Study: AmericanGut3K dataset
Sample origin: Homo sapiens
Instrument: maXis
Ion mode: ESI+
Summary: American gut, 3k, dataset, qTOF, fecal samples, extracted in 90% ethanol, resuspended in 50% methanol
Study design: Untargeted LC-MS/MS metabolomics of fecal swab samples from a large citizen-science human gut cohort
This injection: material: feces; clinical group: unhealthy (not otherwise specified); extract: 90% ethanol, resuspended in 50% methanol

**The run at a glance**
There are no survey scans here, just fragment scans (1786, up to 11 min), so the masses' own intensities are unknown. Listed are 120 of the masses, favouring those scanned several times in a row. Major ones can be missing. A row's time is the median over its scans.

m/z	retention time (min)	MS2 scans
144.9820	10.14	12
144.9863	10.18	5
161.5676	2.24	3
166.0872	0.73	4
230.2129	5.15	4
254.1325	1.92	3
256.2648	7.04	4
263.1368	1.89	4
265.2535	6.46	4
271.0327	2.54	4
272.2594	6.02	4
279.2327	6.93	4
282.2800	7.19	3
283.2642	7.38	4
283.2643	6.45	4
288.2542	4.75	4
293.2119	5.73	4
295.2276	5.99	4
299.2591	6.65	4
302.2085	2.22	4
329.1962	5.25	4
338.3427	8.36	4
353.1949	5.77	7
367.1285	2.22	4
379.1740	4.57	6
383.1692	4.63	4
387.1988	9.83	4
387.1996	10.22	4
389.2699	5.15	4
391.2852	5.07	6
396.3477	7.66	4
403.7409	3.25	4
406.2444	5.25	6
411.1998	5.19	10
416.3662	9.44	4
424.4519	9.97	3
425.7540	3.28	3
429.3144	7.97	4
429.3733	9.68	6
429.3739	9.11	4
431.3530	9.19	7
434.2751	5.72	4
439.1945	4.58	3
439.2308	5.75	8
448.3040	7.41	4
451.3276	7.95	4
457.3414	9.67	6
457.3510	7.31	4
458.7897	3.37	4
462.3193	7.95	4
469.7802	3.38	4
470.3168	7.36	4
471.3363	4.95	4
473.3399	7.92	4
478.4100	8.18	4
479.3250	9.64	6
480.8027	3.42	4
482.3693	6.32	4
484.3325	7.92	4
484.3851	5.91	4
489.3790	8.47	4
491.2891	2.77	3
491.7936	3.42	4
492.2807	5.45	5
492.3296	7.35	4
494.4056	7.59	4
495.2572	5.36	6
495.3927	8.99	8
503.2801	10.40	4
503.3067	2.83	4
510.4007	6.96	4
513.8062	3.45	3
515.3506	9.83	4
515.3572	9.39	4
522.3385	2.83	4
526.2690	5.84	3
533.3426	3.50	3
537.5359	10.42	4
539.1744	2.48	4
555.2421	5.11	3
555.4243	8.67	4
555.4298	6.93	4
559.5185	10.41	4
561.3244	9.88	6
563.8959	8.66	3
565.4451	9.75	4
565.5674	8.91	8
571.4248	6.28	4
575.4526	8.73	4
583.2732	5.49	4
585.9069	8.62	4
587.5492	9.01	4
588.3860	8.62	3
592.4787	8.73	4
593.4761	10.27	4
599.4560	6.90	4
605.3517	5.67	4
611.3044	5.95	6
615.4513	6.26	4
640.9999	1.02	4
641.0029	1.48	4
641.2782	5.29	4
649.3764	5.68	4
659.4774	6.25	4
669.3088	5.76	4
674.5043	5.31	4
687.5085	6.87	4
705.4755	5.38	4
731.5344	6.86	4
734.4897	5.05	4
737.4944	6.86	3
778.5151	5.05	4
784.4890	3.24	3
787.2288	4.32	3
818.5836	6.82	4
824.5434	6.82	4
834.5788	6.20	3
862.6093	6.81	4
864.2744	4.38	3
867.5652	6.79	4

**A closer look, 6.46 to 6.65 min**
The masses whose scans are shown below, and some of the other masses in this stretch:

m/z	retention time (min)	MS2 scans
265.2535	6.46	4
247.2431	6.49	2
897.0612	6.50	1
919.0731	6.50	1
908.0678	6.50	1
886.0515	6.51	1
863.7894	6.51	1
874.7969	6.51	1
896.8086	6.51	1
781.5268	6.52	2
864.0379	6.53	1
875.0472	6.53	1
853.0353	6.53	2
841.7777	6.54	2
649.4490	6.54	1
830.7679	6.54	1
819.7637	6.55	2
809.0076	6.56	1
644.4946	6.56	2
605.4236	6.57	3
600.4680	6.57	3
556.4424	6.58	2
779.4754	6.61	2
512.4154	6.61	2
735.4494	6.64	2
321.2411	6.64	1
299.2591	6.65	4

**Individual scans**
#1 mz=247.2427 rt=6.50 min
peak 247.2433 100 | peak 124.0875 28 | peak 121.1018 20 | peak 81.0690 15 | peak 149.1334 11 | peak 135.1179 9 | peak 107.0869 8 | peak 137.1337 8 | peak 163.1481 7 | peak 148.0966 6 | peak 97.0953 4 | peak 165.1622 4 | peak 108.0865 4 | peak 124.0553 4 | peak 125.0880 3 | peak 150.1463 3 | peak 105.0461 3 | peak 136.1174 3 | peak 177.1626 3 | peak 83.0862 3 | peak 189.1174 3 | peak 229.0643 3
Best ion formula, uncertain: C18H31+. A better scan would help confirm this.

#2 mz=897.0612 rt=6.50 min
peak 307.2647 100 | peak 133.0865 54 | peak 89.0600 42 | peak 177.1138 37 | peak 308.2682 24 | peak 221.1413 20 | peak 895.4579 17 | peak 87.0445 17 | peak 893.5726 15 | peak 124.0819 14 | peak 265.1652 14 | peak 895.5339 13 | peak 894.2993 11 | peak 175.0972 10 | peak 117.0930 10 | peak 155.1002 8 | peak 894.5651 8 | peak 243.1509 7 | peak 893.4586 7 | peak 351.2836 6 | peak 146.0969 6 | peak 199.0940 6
Small ions: 146.0969 C10H12N+, 89.0600 C4H9O2+, 87.0445 C4H7O2+. Often a marker: 89.0600 (polyethylene glycol unit); isomers are possible. No formula scored well. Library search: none.

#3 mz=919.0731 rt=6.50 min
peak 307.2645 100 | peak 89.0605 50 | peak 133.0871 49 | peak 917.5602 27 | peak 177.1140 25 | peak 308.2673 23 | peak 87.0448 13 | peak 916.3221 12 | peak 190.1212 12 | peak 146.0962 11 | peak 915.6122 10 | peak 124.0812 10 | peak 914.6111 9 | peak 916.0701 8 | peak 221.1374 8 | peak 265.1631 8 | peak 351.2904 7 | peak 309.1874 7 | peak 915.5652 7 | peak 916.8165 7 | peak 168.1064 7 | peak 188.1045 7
Small ions: 146.0962 C10H12N+, 89.0605 C4H9O2+, 87.0448 C4H7O2+. Often a marker: 89.0605 (polyethylene glycol unit); isomers are possible. No formula scored well. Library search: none.

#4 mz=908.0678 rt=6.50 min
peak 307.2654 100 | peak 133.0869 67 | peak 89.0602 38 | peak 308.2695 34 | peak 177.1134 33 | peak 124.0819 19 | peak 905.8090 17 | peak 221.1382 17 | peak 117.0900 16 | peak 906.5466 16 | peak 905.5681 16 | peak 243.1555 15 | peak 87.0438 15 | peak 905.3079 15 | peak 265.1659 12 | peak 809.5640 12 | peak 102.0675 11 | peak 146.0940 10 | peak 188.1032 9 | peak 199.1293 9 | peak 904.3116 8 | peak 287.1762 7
Small ions: 89.0602 C4H9O2+, 87.0438 C4H7O2+. Often a marker: 89.0602 (polyethylene glycol unit); isomers are possible. No formula scored well. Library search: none.

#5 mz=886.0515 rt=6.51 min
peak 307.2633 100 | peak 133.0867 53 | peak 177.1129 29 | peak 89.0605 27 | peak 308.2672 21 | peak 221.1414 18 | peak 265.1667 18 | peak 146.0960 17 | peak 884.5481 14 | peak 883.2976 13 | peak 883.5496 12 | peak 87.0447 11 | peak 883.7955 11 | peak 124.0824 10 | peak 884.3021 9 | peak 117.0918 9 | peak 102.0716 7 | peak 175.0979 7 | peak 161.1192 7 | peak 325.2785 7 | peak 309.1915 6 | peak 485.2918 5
Small ions: 146.0960 C10H12N+, 117.0918 C6H13O2+, 89.0605 C4H9O2+, 87.0447 C4H7O2+. Often a marker: 89.0605 (polyethylene glycol unit); isomers are possible. No formula scored well. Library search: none.

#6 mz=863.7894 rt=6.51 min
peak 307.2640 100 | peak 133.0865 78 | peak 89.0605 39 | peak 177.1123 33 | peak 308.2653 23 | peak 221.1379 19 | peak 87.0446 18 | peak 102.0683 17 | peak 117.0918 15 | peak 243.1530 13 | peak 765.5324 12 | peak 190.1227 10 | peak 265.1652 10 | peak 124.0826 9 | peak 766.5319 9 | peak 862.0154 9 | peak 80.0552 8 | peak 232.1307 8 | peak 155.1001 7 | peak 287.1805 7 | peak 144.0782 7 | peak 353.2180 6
Small ions: 117.0918 C6H13O2+, 89.0605 C4H9O2+, 87.0446 C4H7O2+. Often a marker: 89.0605 (polyethylene glycol unit); isomers are possible. No formula scored well. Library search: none.

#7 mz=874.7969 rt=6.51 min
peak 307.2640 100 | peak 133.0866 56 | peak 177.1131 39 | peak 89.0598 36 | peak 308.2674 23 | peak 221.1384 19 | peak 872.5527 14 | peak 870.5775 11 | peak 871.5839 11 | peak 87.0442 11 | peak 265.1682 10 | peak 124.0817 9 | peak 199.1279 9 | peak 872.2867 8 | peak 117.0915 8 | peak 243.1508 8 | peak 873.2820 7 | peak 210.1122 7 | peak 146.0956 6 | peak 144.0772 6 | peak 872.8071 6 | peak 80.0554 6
Small ions: 146.0956 C10H12N+, 117.0915 C6H13O2+, 89.0598 C4H9O2+, 87.0442 C4H7O2+. Often a marker: 89.0598 (polyethylene glycol unit); isomers are possible. No formula scored well. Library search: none.

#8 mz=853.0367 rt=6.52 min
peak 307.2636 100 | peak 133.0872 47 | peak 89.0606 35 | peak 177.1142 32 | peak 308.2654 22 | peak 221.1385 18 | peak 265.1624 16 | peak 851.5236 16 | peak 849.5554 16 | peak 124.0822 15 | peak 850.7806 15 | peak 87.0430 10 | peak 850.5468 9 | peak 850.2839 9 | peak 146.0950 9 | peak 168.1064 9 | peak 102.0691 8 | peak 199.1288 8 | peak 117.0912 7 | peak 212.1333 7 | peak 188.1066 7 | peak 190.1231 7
Small ions: 117.0912 C6H13O2+, 89.0606 C4H9O2+, 87.0430 C4H7O2+. Often a marker: 89.0606 (polyethylene glycol unit); isomers are possible. No formula scored well. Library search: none.

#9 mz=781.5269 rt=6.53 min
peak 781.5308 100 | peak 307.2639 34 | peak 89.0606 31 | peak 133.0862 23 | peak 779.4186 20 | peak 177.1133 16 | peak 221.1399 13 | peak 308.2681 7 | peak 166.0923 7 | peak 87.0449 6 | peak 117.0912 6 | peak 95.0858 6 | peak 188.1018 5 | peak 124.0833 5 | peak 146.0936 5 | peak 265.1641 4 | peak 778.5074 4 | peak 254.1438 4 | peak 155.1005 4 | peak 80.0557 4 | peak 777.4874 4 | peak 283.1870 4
Best ion formula, uncertain: C38H78NaO14+. This ion alone may not settle the call.

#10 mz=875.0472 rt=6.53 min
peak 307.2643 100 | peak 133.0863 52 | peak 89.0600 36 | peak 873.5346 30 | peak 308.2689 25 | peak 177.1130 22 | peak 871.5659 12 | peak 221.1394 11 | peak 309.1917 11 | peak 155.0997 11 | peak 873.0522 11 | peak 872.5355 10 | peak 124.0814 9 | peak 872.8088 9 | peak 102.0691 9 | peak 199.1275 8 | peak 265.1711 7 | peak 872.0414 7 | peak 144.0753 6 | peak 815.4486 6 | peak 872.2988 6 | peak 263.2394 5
Small ions: 89.0600 C4H9O2+. Often a marker: 89.0600 (polyethylene glycol unit); isomers are possible. No formula scored well. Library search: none.

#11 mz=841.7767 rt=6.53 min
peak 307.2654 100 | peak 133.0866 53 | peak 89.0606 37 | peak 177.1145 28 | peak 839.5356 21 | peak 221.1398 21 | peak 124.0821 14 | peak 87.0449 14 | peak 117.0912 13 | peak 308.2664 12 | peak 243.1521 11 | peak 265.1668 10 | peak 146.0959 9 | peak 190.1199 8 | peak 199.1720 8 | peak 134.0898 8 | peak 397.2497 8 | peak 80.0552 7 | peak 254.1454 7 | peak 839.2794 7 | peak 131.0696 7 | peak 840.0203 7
Small ions: 146.0959 C10H12N+, 117.0912 C6H13O2+, 87.0449 C4H7O2+. No formula scored well. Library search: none.

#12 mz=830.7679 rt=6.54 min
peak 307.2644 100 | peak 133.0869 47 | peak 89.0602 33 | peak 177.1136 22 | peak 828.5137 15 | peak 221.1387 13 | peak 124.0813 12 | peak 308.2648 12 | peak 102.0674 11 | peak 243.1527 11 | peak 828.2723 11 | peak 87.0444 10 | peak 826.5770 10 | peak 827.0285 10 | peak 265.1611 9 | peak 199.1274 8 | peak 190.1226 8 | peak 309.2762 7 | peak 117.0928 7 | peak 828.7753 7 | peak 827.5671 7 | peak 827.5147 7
Small ions: 89.0602 C4H9O2+, 87.0444 C4H7O2+. Often a marker: 89.0602 (polyethylene glycol unit); isomers are possible. No formula scored well. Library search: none.

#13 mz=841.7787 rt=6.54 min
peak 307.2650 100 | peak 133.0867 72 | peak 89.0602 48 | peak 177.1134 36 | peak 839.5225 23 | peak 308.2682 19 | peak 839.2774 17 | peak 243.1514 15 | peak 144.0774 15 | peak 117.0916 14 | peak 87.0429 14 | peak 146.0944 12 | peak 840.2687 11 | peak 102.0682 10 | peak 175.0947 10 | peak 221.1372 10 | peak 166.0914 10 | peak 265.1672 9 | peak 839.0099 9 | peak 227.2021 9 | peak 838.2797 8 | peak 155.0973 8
Small ions: 117.0916 C6H13O2+, 89.0602 C4H9O2+, 87.0429 C4H7O2+. Often a marker: 89.0602 (polyethylene glycol unit); isomers are possible. No formula scored well. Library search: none.

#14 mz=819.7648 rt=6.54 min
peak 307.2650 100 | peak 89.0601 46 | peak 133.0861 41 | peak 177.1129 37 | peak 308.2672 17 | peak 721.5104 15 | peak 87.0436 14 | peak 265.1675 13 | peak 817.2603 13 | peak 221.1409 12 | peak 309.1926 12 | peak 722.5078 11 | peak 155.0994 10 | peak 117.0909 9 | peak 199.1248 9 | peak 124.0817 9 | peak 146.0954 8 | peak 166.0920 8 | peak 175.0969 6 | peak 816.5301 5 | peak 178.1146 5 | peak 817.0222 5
Small ions: 146.0954 C10H12N+, 89.0601 C4H9O2+, 87.0436 C4H7O2+. Often a marker: 89.0601 (polyethylene glycol unit); isomers are possible. No formula scored well. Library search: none.

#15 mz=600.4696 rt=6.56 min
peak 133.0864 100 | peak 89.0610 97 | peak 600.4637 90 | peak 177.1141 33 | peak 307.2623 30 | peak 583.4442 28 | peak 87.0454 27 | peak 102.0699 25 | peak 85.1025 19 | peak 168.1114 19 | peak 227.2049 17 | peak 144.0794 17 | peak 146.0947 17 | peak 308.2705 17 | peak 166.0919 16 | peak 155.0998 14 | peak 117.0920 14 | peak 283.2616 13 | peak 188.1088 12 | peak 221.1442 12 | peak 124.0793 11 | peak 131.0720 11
Ion formula C30H66NO10+; adduct and structure open. A better scan would help confirm this.

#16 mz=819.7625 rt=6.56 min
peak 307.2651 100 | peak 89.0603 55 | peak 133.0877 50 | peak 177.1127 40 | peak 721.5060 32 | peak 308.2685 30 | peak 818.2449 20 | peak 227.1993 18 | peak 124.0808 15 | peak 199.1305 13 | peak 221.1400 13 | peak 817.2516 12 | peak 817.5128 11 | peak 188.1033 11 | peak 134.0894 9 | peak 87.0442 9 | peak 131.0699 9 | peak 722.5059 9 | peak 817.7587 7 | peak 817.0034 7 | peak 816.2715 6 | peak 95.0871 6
Small ions: 89.0603 C4H9O2+, 87.0442 C4H7O2+. Often a marker: 89.0603 (polyethylene glycol unit); isomers are possible. No formula scored well. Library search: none.

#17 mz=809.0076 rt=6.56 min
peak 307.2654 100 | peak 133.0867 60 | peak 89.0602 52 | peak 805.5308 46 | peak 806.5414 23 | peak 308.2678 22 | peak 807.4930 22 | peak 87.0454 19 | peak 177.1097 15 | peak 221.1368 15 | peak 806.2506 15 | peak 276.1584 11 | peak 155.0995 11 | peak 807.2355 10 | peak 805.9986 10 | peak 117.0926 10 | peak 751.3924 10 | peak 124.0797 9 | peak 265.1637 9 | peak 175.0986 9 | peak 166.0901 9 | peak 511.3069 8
Small ions: 89.0602 C4H9O2+. Often a marker: 89.0602 (polyethylene glycol unit); isomers are possible. No formula scored well. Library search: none.

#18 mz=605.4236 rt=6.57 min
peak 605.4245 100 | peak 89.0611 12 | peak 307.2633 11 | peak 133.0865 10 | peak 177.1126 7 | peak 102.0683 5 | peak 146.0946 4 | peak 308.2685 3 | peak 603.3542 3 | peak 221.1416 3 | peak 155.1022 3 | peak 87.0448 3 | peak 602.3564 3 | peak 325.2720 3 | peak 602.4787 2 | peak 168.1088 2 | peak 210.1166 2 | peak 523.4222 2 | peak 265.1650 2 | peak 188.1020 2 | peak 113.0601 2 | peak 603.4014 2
Best ion formula, uncertain: C30H62NaO10+.

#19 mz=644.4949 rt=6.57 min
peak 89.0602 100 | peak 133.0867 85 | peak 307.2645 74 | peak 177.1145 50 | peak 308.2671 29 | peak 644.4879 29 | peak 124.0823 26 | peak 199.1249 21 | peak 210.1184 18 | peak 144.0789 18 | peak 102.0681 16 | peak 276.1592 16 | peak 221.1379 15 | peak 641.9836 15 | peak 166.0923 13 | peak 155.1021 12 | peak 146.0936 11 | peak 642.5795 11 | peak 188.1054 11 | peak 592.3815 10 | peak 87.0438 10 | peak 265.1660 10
Best ion formula, uncertain: C32H70NO11+. Likely class: Organooxygen compounds.
Assigned peaks: 87.0438 C4H7O2+; 89.0602 C4H9O2+; 188.1054 C12H14NO+; 276.1592 C16H22NO3+; 307.2645 C20H35O2+; 644.4879 C32H70NO11+ (precursor)

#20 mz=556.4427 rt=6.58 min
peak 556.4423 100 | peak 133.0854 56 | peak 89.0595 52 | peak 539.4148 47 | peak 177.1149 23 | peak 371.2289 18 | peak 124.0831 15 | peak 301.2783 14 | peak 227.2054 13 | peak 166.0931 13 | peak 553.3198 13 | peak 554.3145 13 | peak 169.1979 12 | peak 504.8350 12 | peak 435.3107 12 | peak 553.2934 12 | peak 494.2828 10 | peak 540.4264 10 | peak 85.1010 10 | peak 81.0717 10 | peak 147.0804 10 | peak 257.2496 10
Best ion formula, uncertain: C28H62NO9+. Likely class: Organooxygen compounds.
Assigned peaks: 85.1010 C6H13+; 89.0595 C4H9O2+; 147.0804 C10H11O+; 371.2289 C16H35O9+; 539.4148 C28H59O9+; 556.4423 C28H62NO9+ (precursor)

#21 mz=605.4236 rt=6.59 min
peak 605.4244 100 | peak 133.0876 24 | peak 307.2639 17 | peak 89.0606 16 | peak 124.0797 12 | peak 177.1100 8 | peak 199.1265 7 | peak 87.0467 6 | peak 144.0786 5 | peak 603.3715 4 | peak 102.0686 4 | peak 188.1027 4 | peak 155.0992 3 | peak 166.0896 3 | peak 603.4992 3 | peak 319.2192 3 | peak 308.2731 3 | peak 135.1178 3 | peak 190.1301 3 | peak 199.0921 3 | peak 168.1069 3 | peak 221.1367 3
Best ion formula, uncertain: C30H62NaO10+. A better scan would help confirm this.

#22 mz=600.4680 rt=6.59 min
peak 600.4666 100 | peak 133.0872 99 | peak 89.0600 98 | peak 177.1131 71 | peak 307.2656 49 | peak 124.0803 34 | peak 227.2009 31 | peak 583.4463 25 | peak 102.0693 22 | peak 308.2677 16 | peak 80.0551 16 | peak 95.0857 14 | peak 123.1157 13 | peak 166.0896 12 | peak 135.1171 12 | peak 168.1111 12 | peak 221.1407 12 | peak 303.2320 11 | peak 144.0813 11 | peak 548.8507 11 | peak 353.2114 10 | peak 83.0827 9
Ion formula C30H66NO10+; adduct and structure open. A better scan would help confirm this.

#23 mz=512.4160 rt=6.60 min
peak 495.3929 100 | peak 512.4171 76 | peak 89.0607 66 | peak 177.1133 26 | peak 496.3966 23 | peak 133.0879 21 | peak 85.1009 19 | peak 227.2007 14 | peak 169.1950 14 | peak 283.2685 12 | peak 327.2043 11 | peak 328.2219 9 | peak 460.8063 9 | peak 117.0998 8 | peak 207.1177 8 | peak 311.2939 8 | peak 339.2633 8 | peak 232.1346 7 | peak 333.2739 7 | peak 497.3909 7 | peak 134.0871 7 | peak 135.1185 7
Ion formula C26H58NO8+; adduct and structure open. A better scan would help confirm this.

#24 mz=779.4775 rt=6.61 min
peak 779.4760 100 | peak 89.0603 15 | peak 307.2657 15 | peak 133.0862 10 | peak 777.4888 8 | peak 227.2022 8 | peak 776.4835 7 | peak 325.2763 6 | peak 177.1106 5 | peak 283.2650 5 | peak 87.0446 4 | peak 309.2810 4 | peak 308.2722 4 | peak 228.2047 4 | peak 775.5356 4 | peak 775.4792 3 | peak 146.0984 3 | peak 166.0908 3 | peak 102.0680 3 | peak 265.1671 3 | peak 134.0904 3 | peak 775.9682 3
Small ions: 89.0603 C4H9O2+, 87.0446 C4H7O2+. Often a marker: 89.0603 (polyethylene glycol unit); isomers are possible. No formula scored well. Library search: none.

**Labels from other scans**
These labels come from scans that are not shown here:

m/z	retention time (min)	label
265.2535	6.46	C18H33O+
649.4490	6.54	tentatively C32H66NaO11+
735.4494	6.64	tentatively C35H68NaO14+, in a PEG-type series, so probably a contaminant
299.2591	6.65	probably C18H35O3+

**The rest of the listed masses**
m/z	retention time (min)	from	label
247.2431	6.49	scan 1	tentatively C18H31+
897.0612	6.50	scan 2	no label
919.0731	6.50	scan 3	no label
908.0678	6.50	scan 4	no label
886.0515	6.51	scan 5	no label
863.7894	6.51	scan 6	no label
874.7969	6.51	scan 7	no label
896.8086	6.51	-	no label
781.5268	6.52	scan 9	tentatively C38H78NaO14+
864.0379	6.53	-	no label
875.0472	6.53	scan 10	no label
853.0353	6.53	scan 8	no label
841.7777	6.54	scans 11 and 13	no label
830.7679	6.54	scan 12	no label
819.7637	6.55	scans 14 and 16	no label
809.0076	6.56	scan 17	no label
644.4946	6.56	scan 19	tentatively C32H70NO11+
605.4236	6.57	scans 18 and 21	tentatively C30H62NaO10+
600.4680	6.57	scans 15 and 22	probably C30H66NO10+
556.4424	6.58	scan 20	tentatively C28H62NO9+
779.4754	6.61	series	likely an ethoxylated polymer, one of a series with steps of C2H4O
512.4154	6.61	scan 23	probably C26H58NO8+
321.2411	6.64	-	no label